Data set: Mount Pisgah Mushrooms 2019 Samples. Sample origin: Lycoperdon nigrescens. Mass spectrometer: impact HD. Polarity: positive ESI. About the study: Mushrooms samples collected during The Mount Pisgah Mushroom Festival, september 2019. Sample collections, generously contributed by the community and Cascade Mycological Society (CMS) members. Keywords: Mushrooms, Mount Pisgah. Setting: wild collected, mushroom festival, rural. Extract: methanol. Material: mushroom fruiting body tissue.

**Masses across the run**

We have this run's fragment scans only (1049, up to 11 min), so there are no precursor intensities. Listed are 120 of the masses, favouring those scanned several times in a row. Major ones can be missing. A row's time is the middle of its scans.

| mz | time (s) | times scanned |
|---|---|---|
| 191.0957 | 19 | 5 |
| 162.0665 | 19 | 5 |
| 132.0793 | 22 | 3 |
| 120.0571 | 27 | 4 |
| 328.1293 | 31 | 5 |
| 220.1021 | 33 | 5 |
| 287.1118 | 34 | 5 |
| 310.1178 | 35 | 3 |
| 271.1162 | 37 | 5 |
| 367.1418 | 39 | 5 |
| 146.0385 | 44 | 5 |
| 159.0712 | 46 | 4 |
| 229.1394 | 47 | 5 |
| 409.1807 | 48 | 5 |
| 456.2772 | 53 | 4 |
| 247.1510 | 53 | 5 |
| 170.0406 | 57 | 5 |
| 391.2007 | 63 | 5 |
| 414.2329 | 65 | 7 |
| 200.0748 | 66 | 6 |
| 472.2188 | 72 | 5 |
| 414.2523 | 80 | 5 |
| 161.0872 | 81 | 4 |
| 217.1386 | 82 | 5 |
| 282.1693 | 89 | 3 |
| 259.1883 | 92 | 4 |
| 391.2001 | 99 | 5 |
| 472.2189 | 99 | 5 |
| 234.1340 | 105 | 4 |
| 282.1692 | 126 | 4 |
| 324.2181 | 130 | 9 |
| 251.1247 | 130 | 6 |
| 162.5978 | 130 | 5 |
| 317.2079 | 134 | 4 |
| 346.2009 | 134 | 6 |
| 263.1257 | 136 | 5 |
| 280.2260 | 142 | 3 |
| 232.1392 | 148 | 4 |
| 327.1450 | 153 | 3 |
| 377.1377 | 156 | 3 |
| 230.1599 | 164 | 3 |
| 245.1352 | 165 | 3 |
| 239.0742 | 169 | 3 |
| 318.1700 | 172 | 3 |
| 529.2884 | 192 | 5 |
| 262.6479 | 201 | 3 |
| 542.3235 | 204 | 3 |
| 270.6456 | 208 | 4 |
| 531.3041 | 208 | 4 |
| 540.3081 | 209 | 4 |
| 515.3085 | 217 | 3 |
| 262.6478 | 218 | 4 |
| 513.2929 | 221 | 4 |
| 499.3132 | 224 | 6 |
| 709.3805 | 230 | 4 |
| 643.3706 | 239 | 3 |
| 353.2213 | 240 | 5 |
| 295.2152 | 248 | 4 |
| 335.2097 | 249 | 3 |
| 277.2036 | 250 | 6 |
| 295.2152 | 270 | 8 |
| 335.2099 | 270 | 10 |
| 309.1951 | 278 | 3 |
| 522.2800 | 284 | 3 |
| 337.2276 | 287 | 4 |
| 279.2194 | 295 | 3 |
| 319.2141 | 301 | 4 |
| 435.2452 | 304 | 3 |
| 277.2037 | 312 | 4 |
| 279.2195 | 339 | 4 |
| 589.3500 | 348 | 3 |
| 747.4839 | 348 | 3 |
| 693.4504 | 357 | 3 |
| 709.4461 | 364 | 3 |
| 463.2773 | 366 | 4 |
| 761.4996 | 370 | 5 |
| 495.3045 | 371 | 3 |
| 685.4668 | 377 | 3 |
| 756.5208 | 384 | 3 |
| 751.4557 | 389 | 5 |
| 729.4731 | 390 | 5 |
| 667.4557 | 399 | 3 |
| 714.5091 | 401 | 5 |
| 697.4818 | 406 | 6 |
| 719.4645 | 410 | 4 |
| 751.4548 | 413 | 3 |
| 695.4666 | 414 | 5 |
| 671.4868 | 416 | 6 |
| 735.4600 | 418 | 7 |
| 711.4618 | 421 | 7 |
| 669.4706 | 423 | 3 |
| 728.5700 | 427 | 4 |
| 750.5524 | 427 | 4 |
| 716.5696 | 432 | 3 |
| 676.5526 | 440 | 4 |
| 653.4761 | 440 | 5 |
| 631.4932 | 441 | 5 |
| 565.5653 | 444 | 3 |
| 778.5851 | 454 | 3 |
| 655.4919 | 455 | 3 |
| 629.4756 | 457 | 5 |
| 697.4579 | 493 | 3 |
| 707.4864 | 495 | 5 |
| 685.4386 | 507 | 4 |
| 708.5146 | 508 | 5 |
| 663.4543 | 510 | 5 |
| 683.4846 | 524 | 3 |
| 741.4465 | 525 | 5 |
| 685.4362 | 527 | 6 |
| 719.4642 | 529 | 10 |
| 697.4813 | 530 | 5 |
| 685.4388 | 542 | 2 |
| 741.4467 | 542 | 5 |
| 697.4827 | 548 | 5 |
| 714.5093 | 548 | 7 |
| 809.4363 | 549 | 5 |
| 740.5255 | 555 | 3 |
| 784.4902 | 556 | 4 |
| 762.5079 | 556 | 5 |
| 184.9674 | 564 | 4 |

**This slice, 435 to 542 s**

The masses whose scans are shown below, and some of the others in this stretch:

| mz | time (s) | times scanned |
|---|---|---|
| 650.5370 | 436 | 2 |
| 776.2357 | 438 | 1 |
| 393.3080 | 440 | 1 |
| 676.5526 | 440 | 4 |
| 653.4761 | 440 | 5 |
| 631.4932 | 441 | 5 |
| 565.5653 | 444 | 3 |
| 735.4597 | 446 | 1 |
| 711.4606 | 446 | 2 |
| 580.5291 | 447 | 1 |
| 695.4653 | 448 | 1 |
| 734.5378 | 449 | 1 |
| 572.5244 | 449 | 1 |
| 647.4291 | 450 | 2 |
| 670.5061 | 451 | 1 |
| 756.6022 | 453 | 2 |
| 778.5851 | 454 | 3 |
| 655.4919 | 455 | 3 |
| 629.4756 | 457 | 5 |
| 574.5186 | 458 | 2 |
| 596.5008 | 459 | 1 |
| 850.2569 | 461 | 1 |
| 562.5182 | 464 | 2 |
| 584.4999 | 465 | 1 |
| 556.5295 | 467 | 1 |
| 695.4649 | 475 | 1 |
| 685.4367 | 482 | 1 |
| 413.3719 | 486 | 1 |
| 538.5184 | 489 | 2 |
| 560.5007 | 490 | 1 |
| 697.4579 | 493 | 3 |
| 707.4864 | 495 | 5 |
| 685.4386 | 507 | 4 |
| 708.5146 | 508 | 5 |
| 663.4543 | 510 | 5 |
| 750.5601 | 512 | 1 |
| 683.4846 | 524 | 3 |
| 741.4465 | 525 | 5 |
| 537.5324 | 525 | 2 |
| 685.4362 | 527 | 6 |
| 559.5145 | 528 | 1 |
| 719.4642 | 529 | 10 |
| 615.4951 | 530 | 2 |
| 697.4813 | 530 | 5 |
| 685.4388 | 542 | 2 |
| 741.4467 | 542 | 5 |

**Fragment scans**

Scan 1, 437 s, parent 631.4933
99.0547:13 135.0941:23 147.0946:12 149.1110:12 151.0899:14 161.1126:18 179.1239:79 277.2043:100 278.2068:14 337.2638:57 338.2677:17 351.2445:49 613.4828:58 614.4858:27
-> Mass differences fit H2O to 613.4828. By mass alone: 99.0547 C4H7N2O+.

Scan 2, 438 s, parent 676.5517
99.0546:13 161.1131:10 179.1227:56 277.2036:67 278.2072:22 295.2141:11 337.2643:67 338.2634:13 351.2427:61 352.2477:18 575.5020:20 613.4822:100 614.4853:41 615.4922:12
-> By mass alone: 99.0546 C4H7N2O+.

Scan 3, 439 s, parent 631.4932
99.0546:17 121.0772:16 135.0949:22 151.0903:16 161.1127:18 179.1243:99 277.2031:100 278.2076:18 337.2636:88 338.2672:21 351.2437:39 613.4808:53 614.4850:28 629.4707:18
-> Mass differences fit H2O to 613.4808. By mass alone: 99.0546 C4H7N2O+.

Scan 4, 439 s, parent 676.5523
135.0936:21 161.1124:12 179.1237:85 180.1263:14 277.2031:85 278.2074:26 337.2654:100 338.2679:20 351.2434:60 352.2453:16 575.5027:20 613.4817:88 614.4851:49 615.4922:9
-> Not annotated.

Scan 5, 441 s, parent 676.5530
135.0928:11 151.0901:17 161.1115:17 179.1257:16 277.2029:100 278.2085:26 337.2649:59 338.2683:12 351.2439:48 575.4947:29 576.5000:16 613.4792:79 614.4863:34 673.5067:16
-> Not annotated.

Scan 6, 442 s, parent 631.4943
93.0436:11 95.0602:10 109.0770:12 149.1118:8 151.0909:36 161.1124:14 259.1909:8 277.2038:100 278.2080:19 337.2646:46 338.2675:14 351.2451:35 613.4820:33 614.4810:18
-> Mass differences fit H2O to 613.4820. By mass alone: 95.0602 C5H7N2+.

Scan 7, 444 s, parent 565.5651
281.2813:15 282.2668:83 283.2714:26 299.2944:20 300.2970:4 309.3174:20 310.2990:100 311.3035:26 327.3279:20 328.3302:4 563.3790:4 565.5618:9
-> Tentative formulas, best first: C36H73N2O2+ 0.22.

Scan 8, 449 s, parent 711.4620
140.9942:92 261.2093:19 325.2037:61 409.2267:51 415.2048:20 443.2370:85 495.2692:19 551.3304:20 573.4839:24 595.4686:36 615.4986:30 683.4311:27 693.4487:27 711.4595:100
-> Mass differences fit H2O to 693.4487, C2H4 to 683.4311.

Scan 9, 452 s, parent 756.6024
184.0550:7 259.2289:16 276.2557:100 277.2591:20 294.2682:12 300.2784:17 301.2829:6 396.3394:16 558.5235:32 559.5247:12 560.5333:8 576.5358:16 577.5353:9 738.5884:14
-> Ion formula probably C43H82NO9+. A better scan would help confirm this.

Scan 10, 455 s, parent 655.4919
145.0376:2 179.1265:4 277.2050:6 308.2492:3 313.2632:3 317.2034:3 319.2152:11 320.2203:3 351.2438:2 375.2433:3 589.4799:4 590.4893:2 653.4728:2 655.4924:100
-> Ion formula probably C39H68NaO6+. This spectrum alone may not be enough to confirm it.

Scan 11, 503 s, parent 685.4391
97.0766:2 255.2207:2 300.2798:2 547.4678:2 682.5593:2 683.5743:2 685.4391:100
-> Ion formula probably C42H63NaO4P+. This ion alone may not settle the call.

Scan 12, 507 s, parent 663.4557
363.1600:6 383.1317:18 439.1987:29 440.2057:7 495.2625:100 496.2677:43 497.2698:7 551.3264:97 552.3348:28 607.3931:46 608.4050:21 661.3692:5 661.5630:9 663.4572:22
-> Ion formula C42H64O4P+; adduct and structure open.

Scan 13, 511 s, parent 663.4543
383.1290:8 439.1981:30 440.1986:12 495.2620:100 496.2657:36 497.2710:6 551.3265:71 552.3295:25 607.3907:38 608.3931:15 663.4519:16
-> Ion formula probably C42H64O4P+. This ion alone may not settle the call.

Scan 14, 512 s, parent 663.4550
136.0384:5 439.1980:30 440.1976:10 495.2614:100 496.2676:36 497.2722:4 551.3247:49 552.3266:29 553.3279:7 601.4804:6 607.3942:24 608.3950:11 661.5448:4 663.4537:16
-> Ion formula probably C42H64O4P+. This ion alone may not settle the call.

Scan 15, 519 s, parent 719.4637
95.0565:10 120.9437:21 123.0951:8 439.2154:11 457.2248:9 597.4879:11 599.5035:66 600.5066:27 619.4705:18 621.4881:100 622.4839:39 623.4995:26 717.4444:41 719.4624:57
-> Ion formula probably C39H69NaO8P+. (p = 0.51).
Peak formulas, by exact mass:
  m/z 719.4624 C39H69NaO8P+ (precursor)
  m/z 623.4995 C39H68NaO4+ (loss of HO4P)
  m/z 621.4881 C39H66NaO4+ (loss of H3PO4)
  m/z 599.5035 C37H68NaO4+
  m/z 597.4879 C37H66NaO4+

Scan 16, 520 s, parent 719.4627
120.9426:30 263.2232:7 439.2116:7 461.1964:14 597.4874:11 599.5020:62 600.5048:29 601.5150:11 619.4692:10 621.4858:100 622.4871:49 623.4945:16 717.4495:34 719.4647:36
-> Ion formula probably C39H69NaO8P+. (p = 0.51).
Peak formulas, by exact mass:
  m/z 719.4647 C39H69NaO8P+ (precursor)
  m/z 621.4858 C39H66NaO4+ (loss of H3PO4)
  m/z 599.5020 C37H68NaO4+
  m/z 597.4874 C37H66NaO4+

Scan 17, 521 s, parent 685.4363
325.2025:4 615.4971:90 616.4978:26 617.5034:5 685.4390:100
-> Ion formula probably C42H63NaO4P+. This ion alone may not settle the call. Some main peaks are unassigned, so the spectrum may be mixed.

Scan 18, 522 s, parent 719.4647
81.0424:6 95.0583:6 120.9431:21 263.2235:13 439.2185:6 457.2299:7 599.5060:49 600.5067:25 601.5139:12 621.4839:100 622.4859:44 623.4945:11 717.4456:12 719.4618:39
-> Ion formula probably C39H69NaO8P+.

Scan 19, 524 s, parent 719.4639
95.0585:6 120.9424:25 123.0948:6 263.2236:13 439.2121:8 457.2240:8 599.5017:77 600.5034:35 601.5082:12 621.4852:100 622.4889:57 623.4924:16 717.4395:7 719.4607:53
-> A weak lead: PA 36:4, C39H69O8P, [M+Na]+. (p = 0.50).
Peak formulas, by exact mass:
  m/z 719.4607 C39H69NaO8P+ (precursor)
  m/z 621.4852 C39H66NaO4+ (loss of H3PO4)
  m/z 599.5017 C37H68NaO4+

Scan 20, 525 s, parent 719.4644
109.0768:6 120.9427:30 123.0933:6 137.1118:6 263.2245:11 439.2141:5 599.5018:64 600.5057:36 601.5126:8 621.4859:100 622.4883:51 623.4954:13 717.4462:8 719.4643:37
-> A weak lead: PA 36:4, C39H69O8P, [M+Na]+. (p = 0.51).
Peak formulas, by exact mass:
  m/z 719.4643 C39H69NaO8P+ (precursor)
  m/z 621.4859 C39H66NaO4+ (loss of H3PO4)
  m/z 599.5018 C37H68NaO4+

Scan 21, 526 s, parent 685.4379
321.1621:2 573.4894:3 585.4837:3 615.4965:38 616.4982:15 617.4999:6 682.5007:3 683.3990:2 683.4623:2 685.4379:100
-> Ion formula probably C42H63NaO4P+. This ion alone may not settle the call.

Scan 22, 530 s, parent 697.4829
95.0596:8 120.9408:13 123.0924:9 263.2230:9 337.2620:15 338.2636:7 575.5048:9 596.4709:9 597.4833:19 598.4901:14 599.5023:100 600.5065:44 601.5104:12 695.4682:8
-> Appears at about the same time as scan 19, and together they fit one molecule, C39H69O8P, as [M+Na]+ there and [M+H]+ here. That would make the ion C39H70O8P+.

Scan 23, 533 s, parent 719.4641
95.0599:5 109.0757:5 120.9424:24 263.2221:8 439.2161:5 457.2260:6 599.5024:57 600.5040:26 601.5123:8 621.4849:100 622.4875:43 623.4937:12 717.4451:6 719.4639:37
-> A weak lead: PA 36:4, C39H69O8P, [M+Na]+. (p = 0.51).
Peak formulas, by exact mass:
  m/z 719.4639 C39H69NaO8P+ (precursor)
  m/z 621.4849 C39H66NaO4+ (loss of H3PO4)
  m/z 599.5024 C37H68NaO4+
  m/z 263.2221 C14H31O4+

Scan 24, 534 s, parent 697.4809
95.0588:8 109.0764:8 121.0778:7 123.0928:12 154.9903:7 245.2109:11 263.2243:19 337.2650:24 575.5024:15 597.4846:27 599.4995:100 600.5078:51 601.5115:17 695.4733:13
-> Elutes with scan 19, and the two masses fit one molecule, C39H69O8P, as [M+Na]+ there and [M+H]+ here. The ion is then C39H70O8P+.

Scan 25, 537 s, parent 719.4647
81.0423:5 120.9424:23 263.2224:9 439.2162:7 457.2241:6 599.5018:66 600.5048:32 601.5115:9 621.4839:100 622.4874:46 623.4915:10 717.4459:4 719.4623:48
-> A weak lead: PA 36:4, C39H69O8P, [M+Na]+. (p = 0.51).
Peak formulas, by exact mass:
  m/z 719.4623 C39H69NaO8P+ (precursor)
  m/z 621.4839 C39H66NaO4+ (loss of H3PO4)
  m/z 599.5018 C37H68NaO4+
  m/z 263.2224 C14H31O4+

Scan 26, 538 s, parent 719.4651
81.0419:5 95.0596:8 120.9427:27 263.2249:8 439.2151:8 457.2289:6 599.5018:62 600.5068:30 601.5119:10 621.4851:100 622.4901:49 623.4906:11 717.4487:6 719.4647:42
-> A weak lead: PA 36:4, C39H69O8P, [M+Na]+. (p = 0.51).
Peak formulas, by exact mass:
  m/z 719.4647 C39H69NaO8P+ (precursor)
  m/z 621.4851 C39H66NaO4+ (loss of H3PO4)
  m/z 599.5018 C37H68NaO4+

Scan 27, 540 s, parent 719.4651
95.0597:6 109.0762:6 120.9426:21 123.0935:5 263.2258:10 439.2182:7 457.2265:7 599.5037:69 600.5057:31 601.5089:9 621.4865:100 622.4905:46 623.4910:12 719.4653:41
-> A weak lead: PA 36:4, C39H69O8P, [M+Na]+. (p = 0.51).
Peak formulas, by exact mass:
  m/z 719.4653 C39H69NaO8P+ (precursor)
  m/z 621.4865 C39H66NaO4+ (loss of H3PO4)
  m/z 599.5037 C37H68NaO4+

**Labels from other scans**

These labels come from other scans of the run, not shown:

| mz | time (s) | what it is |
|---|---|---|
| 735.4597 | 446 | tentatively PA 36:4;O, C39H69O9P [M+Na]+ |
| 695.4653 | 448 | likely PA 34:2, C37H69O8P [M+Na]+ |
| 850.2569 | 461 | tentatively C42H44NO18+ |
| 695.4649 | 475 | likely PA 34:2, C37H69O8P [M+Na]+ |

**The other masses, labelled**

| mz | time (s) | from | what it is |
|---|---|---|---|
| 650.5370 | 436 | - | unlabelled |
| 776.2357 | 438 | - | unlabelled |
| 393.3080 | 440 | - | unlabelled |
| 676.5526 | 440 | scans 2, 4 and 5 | unlabelled |
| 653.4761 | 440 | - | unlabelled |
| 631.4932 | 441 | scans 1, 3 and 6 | unlabelled |
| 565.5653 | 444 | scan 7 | unlabelled |
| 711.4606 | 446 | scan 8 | unlabelled |
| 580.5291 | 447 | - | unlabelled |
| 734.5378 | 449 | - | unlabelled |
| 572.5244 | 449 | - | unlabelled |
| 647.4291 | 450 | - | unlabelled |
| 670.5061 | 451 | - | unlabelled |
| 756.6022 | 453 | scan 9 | tentatively C43H82NO9+ |
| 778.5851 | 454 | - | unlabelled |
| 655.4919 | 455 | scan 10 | tentatively C39H68NaO6+ |
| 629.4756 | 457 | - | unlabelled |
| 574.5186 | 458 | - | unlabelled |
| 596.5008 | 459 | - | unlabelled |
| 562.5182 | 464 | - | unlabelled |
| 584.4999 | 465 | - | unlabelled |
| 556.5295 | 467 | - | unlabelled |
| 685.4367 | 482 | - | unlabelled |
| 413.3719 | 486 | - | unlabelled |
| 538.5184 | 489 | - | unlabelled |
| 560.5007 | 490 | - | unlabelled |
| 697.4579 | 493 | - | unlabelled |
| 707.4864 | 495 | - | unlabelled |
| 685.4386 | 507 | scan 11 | tentatively C42H63NaO4P+ |
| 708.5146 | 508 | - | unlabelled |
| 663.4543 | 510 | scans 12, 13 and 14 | probably C42H64O4P+ |
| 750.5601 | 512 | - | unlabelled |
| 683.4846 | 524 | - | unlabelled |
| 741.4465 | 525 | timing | probably [M+2Na-H]+ of the molecule that gives 719.4642 (tentatively PA 36:4) |
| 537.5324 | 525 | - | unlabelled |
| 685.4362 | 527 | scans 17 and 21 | tentatively C42H63NaO4P+ (the spectrum may be mixed) |
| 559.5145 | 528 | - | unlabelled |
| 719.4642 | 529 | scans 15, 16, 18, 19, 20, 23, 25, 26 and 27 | tentatively PA 36:4, C39H69O8P [M+Na]+ |
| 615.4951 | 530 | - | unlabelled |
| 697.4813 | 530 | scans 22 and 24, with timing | probably [M+H]+ of the molecule that gives 719.4642 (tentatively PA 36:4) |
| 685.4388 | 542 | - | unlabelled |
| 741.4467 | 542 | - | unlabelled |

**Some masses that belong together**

- At 529 s, 3 masses probably come from one molecule, tentatively PA 36:4 (C39H69O8P): 719.4642 [M+Na]+, 697.4813 [M+H]+ and 741.4465 [M+2Na-H]+.